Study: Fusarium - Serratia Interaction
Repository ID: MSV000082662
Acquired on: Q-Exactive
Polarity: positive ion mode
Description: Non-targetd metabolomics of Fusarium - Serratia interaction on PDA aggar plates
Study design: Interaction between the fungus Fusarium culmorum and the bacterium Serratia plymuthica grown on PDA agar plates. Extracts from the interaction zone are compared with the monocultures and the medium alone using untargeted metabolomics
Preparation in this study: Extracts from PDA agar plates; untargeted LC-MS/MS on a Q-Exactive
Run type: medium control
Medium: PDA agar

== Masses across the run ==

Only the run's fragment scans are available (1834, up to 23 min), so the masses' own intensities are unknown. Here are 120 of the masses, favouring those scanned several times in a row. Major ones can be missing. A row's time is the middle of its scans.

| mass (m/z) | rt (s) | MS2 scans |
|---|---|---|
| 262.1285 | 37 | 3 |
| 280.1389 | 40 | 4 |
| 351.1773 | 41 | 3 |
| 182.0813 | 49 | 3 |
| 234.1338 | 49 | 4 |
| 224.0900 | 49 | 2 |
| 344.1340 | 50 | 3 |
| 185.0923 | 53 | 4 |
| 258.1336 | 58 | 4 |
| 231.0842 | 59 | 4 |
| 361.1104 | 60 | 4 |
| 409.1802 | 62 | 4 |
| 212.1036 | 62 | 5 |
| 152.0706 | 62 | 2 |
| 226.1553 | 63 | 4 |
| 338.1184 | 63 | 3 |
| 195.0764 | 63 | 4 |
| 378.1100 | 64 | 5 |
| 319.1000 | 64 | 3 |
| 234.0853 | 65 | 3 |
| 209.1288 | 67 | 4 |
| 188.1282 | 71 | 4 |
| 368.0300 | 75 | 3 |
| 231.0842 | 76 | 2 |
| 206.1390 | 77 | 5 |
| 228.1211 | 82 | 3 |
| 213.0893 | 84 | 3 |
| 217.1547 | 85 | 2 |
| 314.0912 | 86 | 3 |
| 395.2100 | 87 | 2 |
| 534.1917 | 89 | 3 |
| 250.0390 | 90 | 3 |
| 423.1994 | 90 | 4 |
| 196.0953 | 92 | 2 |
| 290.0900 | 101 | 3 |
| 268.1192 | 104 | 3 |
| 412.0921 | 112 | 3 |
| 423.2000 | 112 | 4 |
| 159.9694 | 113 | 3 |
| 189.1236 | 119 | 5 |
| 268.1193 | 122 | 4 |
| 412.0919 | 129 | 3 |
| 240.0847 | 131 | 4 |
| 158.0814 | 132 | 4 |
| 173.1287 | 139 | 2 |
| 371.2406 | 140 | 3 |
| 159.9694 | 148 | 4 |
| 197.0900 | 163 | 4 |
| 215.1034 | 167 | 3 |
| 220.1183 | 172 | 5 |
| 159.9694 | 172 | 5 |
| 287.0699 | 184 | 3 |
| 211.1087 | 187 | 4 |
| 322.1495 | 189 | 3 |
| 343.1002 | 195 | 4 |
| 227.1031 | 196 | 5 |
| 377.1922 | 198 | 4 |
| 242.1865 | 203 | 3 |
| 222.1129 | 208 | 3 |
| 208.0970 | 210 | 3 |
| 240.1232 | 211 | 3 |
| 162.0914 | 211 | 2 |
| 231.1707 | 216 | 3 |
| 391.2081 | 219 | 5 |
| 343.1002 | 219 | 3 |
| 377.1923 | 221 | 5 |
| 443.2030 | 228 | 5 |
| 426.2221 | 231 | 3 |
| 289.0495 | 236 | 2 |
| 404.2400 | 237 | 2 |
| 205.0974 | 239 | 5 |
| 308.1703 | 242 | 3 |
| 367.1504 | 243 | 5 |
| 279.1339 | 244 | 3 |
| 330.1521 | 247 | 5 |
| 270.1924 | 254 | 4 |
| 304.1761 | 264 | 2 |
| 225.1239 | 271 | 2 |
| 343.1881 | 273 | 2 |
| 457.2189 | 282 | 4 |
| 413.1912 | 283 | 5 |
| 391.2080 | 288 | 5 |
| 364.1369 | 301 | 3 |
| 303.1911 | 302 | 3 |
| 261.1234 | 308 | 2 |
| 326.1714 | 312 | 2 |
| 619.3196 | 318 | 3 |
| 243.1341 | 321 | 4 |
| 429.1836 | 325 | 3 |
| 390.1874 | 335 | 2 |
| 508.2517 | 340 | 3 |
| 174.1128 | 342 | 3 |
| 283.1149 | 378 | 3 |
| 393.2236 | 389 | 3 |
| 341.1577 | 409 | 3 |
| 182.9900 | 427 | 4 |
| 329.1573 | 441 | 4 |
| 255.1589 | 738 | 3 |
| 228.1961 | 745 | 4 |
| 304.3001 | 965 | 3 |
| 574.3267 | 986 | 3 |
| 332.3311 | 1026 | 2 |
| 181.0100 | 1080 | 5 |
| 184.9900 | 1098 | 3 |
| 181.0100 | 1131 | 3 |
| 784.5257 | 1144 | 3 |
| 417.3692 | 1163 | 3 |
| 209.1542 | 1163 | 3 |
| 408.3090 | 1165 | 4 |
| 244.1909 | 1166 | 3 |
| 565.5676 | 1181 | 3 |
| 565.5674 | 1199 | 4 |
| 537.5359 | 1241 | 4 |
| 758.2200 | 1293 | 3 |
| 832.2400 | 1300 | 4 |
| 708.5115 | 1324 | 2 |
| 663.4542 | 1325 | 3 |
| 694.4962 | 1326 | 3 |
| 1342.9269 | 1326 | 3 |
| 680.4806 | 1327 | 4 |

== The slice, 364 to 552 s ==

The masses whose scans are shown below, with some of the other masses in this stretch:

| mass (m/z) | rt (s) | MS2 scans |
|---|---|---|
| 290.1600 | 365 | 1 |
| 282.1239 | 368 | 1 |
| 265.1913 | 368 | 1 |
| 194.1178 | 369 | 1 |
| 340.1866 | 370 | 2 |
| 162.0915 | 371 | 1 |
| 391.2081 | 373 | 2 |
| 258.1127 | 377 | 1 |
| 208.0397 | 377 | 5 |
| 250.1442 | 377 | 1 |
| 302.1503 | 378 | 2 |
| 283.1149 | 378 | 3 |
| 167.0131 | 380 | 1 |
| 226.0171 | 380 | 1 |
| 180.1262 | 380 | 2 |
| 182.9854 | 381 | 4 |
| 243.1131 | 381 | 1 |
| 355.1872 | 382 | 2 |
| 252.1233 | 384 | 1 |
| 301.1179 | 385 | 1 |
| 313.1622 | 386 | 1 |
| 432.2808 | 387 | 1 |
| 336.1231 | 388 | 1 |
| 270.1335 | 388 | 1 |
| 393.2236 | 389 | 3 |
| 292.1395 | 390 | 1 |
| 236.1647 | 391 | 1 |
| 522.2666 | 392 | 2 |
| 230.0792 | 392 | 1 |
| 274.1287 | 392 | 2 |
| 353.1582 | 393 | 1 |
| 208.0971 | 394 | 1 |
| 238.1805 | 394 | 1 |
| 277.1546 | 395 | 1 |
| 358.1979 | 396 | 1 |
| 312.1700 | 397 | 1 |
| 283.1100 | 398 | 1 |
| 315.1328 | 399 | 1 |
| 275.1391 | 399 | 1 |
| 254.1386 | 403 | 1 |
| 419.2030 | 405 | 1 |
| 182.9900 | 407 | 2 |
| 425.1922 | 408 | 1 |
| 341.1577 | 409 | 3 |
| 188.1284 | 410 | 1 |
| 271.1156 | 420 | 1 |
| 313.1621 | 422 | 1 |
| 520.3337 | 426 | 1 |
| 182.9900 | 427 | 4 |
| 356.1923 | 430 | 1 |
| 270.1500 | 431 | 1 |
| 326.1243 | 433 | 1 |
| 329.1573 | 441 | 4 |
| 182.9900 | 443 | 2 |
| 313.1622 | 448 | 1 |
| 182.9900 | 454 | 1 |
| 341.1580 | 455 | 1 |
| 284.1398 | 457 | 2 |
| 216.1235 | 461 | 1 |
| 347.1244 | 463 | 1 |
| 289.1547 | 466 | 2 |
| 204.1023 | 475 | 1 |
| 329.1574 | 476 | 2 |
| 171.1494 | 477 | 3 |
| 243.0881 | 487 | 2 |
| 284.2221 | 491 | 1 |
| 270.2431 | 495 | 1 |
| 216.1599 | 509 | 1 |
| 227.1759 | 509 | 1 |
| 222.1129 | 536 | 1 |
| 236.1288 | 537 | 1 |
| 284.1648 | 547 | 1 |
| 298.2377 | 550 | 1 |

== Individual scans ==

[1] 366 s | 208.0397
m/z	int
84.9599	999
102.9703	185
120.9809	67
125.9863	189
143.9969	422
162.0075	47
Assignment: Reads as calcium adduct ion (CaC7H10N3O2+).

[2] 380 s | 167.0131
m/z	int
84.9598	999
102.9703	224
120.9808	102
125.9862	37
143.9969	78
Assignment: Reads as inorganic or metal-containing ion.

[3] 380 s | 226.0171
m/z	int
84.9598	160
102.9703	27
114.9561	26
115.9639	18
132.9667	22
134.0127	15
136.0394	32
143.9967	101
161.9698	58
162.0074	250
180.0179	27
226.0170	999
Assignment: Reads as calcium adduct ion (CaC3H12N3O4S+).

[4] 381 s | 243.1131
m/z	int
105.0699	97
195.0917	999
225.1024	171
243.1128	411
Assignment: Tentatively Fusarindole C, OCCC(O)c1nccc2c1[nH]c1ccccc12 (C14H14N2O2, [M+H]+).
Candidates for C14H14N2O2 [M+H]+, with the chance of each: Fusarindole C, OCCC(O)c1nccc2c1[nH]c1ccccc12 (0.67); none of these (0.33)
Peak formulas, by exact mass: m/z 105.0699 C8H9+; m/z 195.0917 C13H11N2+ (loss of CH4O2); m/z 225.1024 C14H13N2O+ (loss of H2O); m/z 243.1128 C14H15N2O2+ (precursor)

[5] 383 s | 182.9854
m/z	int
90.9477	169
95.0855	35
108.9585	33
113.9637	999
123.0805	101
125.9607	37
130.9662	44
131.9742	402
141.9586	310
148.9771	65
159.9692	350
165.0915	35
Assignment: Reads as inorganic or metal-containing ion.

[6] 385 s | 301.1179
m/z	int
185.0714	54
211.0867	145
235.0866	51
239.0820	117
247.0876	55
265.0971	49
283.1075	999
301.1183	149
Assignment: Tentatively 3,4,5-trihydroxy-1-(9H-pyrido[3,4-b]indol-1-yl)pentan-1-one, O=C(CC(O)C(O)CO)c1nccc2c1[nH]c1ccccc12 (C16H16N2O4, [M+H]+).
Candidates for C16H16N2O4 [M+H]+, with the chance of each: 3,4,5-trihydroxy-1-(9H-pyrido[3,4-b]indol-1-yl)pentan-1-one, O=C(CC(O)C(O)CO)c1nccc2c1[nH]c1ccccc12 (0.64); 3,4,5-trihydroxy-2-(9H-pyrido[3,4-b]indol-1-yl)pentanal, O=CC(c1nccc2c1[nH]c1ccccc12)C(O)C(O)CO (0.03); none of these (0.33)
Peak formulas, by exact mass: m/z 185.0714 C11H9N2O+; m/z 211.0867 C13H11N2O+ (loss of C3H6O3); m/z 235.0866 C15H11N2O+; m/z 239.0820 C14H11N2O2+ (loss of C2H6O2); m/z 247.0876 C16H11N2O+ (loss of 3 H2O); m/z 265.0971 C16H13N2O2+ (loss of 2 H2O); m/z 283.1075 C16H15N2O3+ (loss of H2O); m/z 301.1183 C16H17N2O4+ (precursor)

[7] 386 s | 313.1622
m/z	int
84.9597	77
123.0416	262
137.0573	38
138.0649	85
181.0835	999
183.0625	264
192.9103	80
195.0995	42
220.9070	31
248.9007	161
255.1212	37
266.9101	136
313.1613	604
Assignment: Ion C14H26NaO6+, likely [M+Na]+ of C14H26O6; structure open.
Peak formulas, by exact mass: m/z 123.0416 C5H8NaO2+; m/z 181.0835 C8H14NaO3+; m/z 183.0625 C7H12NaO4+; m/z 195.0995 C9H16NaO3+; m/z 313.1613 C14H26NaO6+ (precursor)

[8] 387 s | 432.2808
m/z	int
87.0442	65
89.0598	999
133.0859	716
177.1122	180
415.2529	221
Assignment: Likely Nonaethylene glycol, OCCOCCOCCOCCOCCOCCOCCOCCOCCO (C18H38O10, [M+NH4]+).
Candidates for C18H38O10 [M+NH4]+, with the chance of each: Nonaethylene glycol, OCCOCCOCCOCCOCCOCCOCCOCCOCCO (0.88); none of these (0.12)
Peak formulas, by exact mass: m/z 87.0442 C4H7O2+; m/z 89.0598 C4H9O2+ from *CCOCCO; m/z 133.0859 C6H13O3+ from *CCOCCOCCO; m/z 177.1122 C8H17O4+ from *CCOCCOCCOCCO; m/z 415.2529 C18H39O10+ (loss of NH3)

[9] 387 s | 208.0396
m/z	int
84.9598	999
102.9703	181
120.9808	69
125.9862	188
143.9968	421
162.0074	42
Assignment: Reads as calcium adduct ion (CaC7H10N3O2+).

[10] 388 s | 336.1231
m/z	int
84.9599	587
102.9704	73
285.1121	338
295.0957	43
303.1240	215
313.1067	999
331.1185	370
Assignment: Reads as calcium adduct ion (CaC14H22N3O4+).

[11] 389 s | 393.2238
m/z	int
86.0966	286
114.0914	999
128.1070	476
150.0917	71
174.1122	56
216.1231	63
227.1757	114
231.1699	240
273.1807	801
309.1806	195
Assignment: Ion C17H33N2O8+, likely [M+H]+ of C17H32N2O8; structure open.
Peak formulas, by exact mass: m/z 86.0966 C5H12N+; m/z 114.0914 C6H12NO+; m/z 128.1070 C7H14NO+; m/z 150.0917 C9H12NO+; m/z 174.1122 C8H16NO3+; m/z 216.1231 C10H18NO4+; m/z 227.1757 C12H23N2O2+; m/z 231.1699 C11H23N2O3+; m/z 273.1807 C13H25N2O4+; m/z 309.1806 C16H25N2O4+

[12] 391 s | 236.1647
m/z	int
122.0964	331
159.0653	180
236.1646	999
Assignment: Ion C14H22NO2+, likely [M+H]+ of C14H21NO2; structure open.
Peak formulas, by exact mass: m/z 122.0964 C8H12N+; m/z 236.1646 C14H22NO2+ (precursor)

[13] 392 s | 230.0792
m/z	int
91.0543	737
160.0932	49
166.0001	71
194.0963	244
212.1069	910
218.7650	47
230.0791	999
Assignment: Composition C11H13NNaO3+; not identified further. This ion alone may not settle the call.

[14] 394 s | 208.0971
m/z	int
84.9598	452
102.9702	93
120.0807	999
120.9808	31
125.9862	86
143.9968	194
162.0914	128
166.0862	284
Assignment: Best structure, with high confidence: N-acetylphenylalanine, CC(=O)NC(Cc1ccccc1)C(=O)O (C11H13NO3, [M+H]+).
Candidates for C11H13NO3 [M+H]+, with the chance of each: N-acetylphenylalanine, CC(=O)NC(Cc1ccccc1)C(=O)O (0.93); none of these (0.07)
Peak formulas, by exact mass: m/z 120.0807 C8H10N+ phenylalanine immonium; m/z 162.0914 C10H12NO+ (loss of CH2O2); m/z 166.0862 C9H12NO2+ (loss of C2H2O)

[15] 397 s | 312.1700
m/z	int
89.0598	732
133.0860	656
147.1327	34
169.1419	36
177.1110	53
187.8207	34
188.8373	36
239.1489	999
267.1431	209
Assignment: Low-mass fragments fit 133.0860 C6H13O3+, 89.0598 C4H9O2+. Commonly read as 133.0860 (polyethylene glycol unit), 89.0598 (polyethylene glycol unit), though other structures fit.

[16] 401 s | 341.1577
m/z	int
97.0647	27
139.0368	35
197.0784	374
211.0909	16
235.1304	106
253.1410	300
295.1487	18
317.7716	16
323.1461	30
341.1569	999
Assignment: Ion formula probably C15H26NaO7+.
Peak formulas, by exact mass: m/z 97.0647 C6H9O+; m/z 139.0368 C5H8NaO3+; m/z 197.0784 C8H14NaO4+; m/z 235.1304 C12H20NaO3+; m/z 253.1410 C12H22NaO4+ (loss of C3H4O3); m/z 323.1461 C15H24NaO6+ (loss of H2O); m/z 341.1569 C15H26NaO7+ (precursor)

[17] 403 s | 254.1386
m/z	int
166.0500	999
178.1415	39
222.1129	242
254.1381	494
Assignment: Ion formula probably C13H20NO4+.
Peak formulas, by exact mass: m/z 166.0500 C8H8NO3+ (loss of C5H12O); m/z 222.1129 C12H16NO3+ (loss of CH4O); m/z 254.1381 C13H20NO4+ (precursor)

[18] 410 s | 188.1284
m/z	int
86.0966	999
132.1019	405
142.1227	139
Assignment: Ion C9H18NO3+, likely [M+H]+ of C9H17NO3; structure open.
Candidates for C9H17NO3 [M+H]+, with the chance of each: 4-methyl-2-(propanoylamino)pentanoic acid, CCC(=O)NC(CC(C)C)C(=O)O (0.22); none of these (0.78)
Peak formulas, by exact mass: m/z 86.0966 C5H12N+; m/z 132.1019 C6H14NO2+ (loss of C3H4O); m/z 142.1227 C8H16NO+ (loss of CH2O2)

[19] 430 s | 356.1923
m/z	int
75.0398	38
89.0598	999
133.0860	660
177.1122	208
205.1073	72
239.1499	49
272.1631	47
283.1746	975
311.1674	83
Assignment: Tentative formulas, best first: C14H30NO9+, score 0.78. Top candidate: [M+NH4]+ of C14H26O9. If C14H30NO9+: assigned ions: 283.1746 C12H27O7+, 239.1499 C10H23O6+, 205.1073 C9H17O5+, 177.1122 C8H17O4+, 133.0860 C6H13O3+, 89.0598 C4H9O2+.

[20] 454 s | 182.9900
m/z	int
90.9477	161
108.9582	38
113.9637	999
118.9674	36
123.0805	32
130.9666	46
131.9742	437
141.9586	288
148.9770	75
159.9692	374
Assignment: Reads as inorganic or metal-containing ion.

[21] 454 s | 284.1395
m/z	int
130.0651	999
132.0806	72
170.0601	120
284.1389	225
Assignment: C16H17N3O2, seen as [M+H]+. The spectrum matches cyclo(L-Trp-L-Pro), c1cccc2[nH]cc(CC3NC(=O)C4CCCN4C3=O)c12 (MSI level 2).
Peak formulas, by exact mass: m/z 130.0651 C9H8N+ indolylmethyl (quinolinium); m/z 132.0806 C9H10N+ from *Cc1c[nH]c2ccccc12; m/z 170.0601 C11H8NO+; m/z 284.1389 C16H18N3O2+ (precursor)

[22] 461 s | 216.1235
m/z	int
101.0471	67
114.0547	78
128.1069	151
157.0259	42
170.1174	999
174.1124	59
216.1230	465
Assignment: Ion C10H18NO4+, likely [M+H]+ of C10H17NO4; structure open.
Peak formulas, by exact mass: m/z 114.0547 C5H8NO2+; m/z 128.1069 C7H14NO+ (loss of C3H4O3); m/z 170.1174 C9H16NO2+ (loss of CH2O2); m/z 174.1124 C8H16NO3+ (loss of C2H2O); m/z 216.1230 C10H18NO4+ (precursor)

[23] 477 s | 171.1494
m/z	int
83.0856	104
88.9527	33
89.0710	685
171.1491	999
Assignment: Ion C9H19N2O+, likely [M+H]+ of C9H18N2O; structure open.
Candidates for C9H18N2O [M+H]+, with the chance of each: 2-amino-N-cyclohexylpropanamide, CC(N)C(=O)NC1CCCCC1 (0.08); 2-(methylamino)-N-(1-methylcyclopentyl)acetamide, CNCC(=O)NC1(C)CCCC1 (0.04); 1-Cyclohexyl-3-ethylurea, CCNC(=O)NC1CCCCC1 (0.04); none of these (0.84)
Peak formulas, by exact mass: m/z 83.0856 C6H11+ (loss of C3H8N2O); m/z 89.0710 C3H9N2O+ (loss of C6H10); m/z 171.1491 C9H19N2O+ (precursor)

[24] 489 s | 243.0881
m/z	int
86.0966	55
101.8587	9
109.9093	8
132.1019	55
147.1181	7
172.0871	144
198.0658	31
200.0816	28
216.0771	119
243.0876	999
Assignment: Best structure, with high confidence: lumichrome, Cc1cc2nc3[nH]c(=O)[nH]c(=O)c3nc2cc1C (C12H10N4O2, [M+H]+).
Candidates for C12H10N4O2 [M+H]+, with the chance of each: lumichrome, Cc1cc2nc3[nH]c(=O)[nH]c(=O)c3nc2cc1C (0.91); none of these (0.09)
Peak formulas, by exact mass: m/z 172.0871 C10H10N3+ (loss of C2HNO2); m/z 198.0658 C11H8N3O+ (loss of CH3NO); m/z 200.0816 C11H10N3O+ (loss of HNCO); m/z 216.0771 C11H10N3O2+ (loss of HCN); m/z 243.0876 C12H11N4O2+ (precursor)

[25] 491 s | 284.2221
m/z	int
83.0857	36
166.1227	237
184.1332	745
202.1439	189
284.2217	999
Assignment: Ion C16H30NO3+, likely [M+H]+ of C16H29NO3; structure open.
Peak formulas, by exact mass: m/z 83.0857 C6H11+; m/z 166.1227 C10H16NO+; m/z 184.1332 C10H18NO2+; m/z 202.1439 C10H20NO3+ (loss of C6H10); m/z 284.2217 C16H30NO3+ (precursor)

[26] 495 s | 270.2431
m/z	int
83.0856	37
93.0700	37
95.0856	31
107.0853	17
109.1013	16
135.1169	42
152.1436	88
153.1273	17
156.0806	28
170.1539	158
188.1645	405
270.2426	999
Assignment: Ion C16H32NO2+, likely [M+H]+ of C16H31NO2; structure open.
Peak formulas, by exact mass: m/z 83.0856 C6H11+; m/z 93.0700 C7H9+; m/z 95.0856 C7H11+; m/z 107.0853 C8H11+; m/z 109.1013 C8H13+; m/z 135.1169 C10H15+; m/z 152.1436 C10H18N+; m/z 153.1273 C10H17O+; m/z 170.1539 C10H20NO+; m/z 188.1645 C10H22NO2+ (loss of C6H10); m/z 270.2426 C16H32NO2+ (precursor)

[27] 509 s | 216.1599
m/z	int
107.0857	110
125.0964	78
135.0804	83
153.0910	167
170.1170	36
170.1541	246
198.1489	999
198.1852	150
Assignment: Ion C11H22NO3+, likely [M+H]+ of C11H21NO3; structure open.
Candidates for C11H21NO3 [M+H]+, with the chance of each: CN(C)C(=O)CCCCCCCC(=O)O (in silico) (0.19); none of these (0.81)
Peak formulas, by exact mass: m/z 107.0857 C8H11+; m/z 125.0964 C8H13O+ (loss of C3H9NO2); m/z 135.0804 C9H11O+; m/z 153.0910 C9H13O2+; m/z 170.1541 C10H20NO+ (loss of CH2O2); m/z 198.1489 C11H20NO2+ (loss of H2O)

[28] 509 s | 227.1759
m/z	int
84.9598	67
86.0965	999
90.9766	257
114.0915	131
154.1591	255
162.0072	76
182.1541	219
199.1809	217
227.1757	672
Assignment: Ion C12H23N2O2+, likely [M+H]+ of C12H22N2O2; structure open.
Candidates for C12H22N2O2 [M+H]+, with the chance of each: Cyclo(L-leucyl-leucyl), CC(C)CC1NC(=O)C(CC(C)C)NC1=O (0.51); Cyclo-(Leu-Ile), CCC(C)C1N=C(O)C(CC(C)C)N=C1O (0.04); none of these (0.45)
Peak formulas, by exact mass: m/z 86.0965 C5H12N+; m/z 114.0915 C6H12NO+; m/z 154.1591 C10H20N+ (loss of C2H3NO2); m/z 182.1541 C11H20NO+ (loss of CH3NO); m/z 199.1809 C11H23N2O+ (loss of CO); m/z 227.1757 C12H23N2O2+ (precursor)

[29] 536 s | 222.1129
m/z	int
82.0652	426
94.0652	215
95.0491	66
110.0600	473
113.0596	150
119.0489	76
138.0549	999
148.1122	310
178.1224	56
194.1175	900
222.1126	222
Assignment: Ion C12H16NO3+, likely [M+H]+ of C12H15NO3; structure open.
Candidates for C12H15NO3 [M+H]+, with the chance of each: CCC(C)C1C(=O)OCc2ccc(C=O)n21 (0.29); Cc1ccc(C=O)n1C1C(=O)OC(C)C1C (in silico) (0.03); none of these (0.68)
Peak formulas, by exact mass: m/z 82.0652 C5H8N+; m/z 94.0652 C6H8N+; m/z 95.0491 C6H7O+; m/z 110.0600 C6H8NO+; m/z 113.0596 C6H9O2+; m/z 119.0489 C8H7O+; m/z 138.0549 C7H8NO2+ (loss of C5H8O); m/z 148.1122 C10H14N+ (loss of C2H2O3); m/z 178.1224 C11H16NO+ (loss of CO2); m/z 194.1175 C11H16NO2+ (loss of CO); m/z 222.1126 C12H16NO3+ (precursor)

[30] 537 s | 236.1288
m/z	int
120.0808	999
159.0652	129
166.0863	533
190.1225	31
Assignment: [M+H]+ of Phe-C4:0 (C13H17NO3); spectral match. C(CC)C(=O)NC(Cc1ccccc1)C(=O)O A positional isomer or stereoisomer could give the same spectrum.
Peak formulas, by exact mass: m/z 120.0808 C8H10N+ phenylalanine immonium; m/z 166.0863 C9H12NO2+ from *NC(Cc1ccccc1)C(=O)O; m/z 190.1225 C12H16NO+ (loss of CH2O2)

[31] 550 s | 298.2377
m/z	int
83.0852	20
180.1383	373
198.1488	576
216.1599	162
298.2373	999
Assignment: Composition C17H32NO3+; not identified further.
Peak formulas, by exact mass: m/z 180.1383 C11H18NO+; m/z 198.1488 C11H20NO2+; m/z 216.1599 C11H22NO3+ (loss of C6H10); m/z 298.2373 C17H32NO3+ (precursor)

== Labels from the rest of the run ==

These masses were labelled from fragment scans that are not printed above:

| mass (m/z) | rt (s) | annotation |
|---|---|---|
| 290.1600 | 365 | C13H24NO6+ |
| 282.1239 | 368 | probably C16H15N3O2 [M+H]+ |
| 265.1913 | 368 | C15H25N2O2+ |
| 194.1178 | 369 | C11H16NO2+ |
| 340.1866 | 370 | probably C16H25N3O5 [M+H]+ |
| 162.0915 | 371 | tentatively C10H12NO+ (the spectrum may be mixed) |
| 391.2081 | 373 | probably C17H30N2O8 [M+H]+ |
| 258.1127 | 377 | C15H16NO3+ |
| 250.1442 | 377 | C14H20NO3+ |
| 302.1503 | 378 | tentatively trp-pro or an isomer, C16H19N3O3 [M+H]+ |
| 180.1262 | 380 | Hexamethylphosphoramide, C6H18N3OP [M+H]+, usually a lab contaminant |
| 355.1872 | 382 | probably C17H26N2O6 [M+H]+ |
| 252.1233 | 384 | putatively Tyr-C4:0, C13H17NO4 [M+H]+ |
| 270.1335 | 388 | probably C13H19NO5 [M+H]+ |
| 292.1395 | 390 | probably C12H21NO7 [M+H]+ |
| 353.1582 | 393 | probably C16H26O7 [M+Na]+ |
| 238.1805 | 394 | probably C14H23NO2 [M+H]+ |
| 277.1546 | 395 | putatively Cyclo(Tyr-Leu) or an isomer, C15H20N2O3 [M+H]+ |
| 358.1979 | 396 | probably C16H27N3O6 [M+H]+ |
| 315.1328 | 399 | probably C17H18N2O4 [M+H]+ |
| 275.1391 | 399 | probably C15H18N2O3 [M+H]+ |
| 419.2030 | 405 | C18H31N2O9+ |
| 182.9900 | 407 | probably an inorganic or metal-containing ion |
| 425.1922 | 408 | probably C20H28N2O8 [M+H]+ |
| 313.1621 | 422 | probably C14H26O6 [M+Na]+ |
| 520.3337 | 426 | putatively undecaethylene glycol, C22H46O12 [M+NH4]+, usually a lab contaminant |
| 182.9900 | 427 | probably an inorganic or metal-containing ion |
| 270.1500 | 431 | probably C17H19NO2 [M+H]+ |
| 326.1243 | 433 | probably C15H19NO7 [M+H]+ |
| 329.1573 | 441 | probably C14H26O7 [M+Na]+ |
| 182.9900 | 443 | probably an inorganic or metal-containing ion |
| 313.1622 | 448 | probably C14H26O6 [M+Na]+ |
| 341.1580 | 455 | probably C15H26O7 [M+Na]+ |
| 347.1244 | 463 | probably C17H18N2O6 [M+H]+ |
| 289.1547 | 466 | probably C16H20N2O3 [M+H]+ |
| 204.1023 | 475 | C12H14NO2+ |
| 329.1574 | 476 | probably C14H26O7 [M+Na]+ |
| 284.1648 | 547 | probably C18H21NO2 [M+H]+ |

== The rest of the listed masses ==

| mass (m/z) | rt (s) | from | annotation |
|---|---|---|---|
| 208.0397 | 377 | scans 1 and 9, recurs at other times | probably a calcium adduct ion (perhaps background, or a peak's tail) |
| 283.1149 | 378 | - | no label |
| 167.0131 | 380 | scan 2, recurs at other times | probably an inorganic or metal-containing ion (perhaps background, or a peak's tail) |
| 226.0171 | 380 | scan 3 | probably a calcium adduct ion |
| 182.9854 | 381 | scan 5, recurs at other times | probably an inorganic or metal-containing ion (perhaps background, or a peak's tail) |
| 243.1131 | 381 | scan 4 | tentatively Fusarindole C, C14H14N2O2 [M+H]+ |
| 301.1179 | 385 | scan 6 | tentatively 3,4,5-trihydroxy-1-(9H-pyrido[3,4-b]indol-1-yl)pentan-1-one, C16H16N2O4 [M+H]+ |
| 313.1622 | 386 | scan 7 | probably C14H26O6 [M+Na]+ |
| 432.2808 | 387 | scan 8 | likely Nonaethylene glycol, C18H38O10 [M+NH4]+, usually a lab contaminant |
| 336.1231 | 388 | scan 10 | probably a calcium adduct ion |
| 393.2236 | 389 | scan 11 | probably C17H32N2O8 [M+H]+ |
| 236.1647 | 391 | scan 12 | probably C14H21NO2 [M+H]+ |
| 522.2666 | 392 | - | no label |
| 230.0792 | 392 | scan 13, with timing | probably [M+Na]+ of the molecule that gives 208.0971 (N-acetylphenylalanine) |
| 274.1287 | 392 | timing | probably [M+H-H2O]+ of the molecule that gives 292.1395 (C12H21NO7) |
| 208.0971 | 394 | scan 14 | N-acetylphenylalanine, C11H13NO3 [M+H]+ |
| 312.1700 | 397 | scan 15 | no label |
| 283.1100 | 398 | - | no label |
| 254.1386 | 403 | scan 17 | tentatively C13H20NO4+ |
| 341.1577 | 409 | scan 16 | tentatively C15H26NaO7+ |
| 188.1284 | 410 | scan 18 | probably C9H17NO3 [M+H]+ |
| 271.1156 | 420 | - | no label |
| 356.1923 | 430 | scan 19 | no label |
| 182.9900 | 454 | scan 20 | probably an inorganic or metal-containing ion |
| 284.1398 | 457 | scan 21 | putatively cyclo(L-Trp-L-Pro), C16H17N3O2 [M+H]+ |
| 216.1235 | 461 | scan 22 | probably C10H17NO4 [M+H]+ |
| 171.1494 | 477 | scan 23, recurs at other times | probably C9H18N2O [M+H]+ (perhaps background, or a peak's tail) |
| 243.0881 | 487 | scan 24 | lumichrome, C12H10N4O2 [M+H]+ |
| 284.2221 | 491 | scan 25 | probably C16H29NO3 [M+H]+ |
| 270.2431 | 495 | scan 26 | probably C16H31NO2 [M+H]+ |
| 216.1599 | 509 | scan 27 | probably C11H21NO3 [M+H]+ |
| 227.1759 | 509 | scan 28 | probably C12H22N2O2 [M+H]+ |
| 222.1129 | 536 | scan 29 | probably C12H15NO3 [M+H]+ |
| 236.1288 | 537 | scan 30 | putatively Phe-C4:0, C13H17NO3 [M+H]+ |
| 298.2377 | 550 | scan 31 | C17H32NO3+ |

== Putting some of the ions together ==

- At 390 s, 2 masses probably come from one molecule, C12H21NO7: 292.1395 [M+H]+ and 274.1287 [M+H-H2O]+.
- At 394 s, 2 masses probably come from one molecule, N-acetylphenylalanine (C11H13NO3): 208.0971 [M+H]+ and 230.0792 [M+Na]+.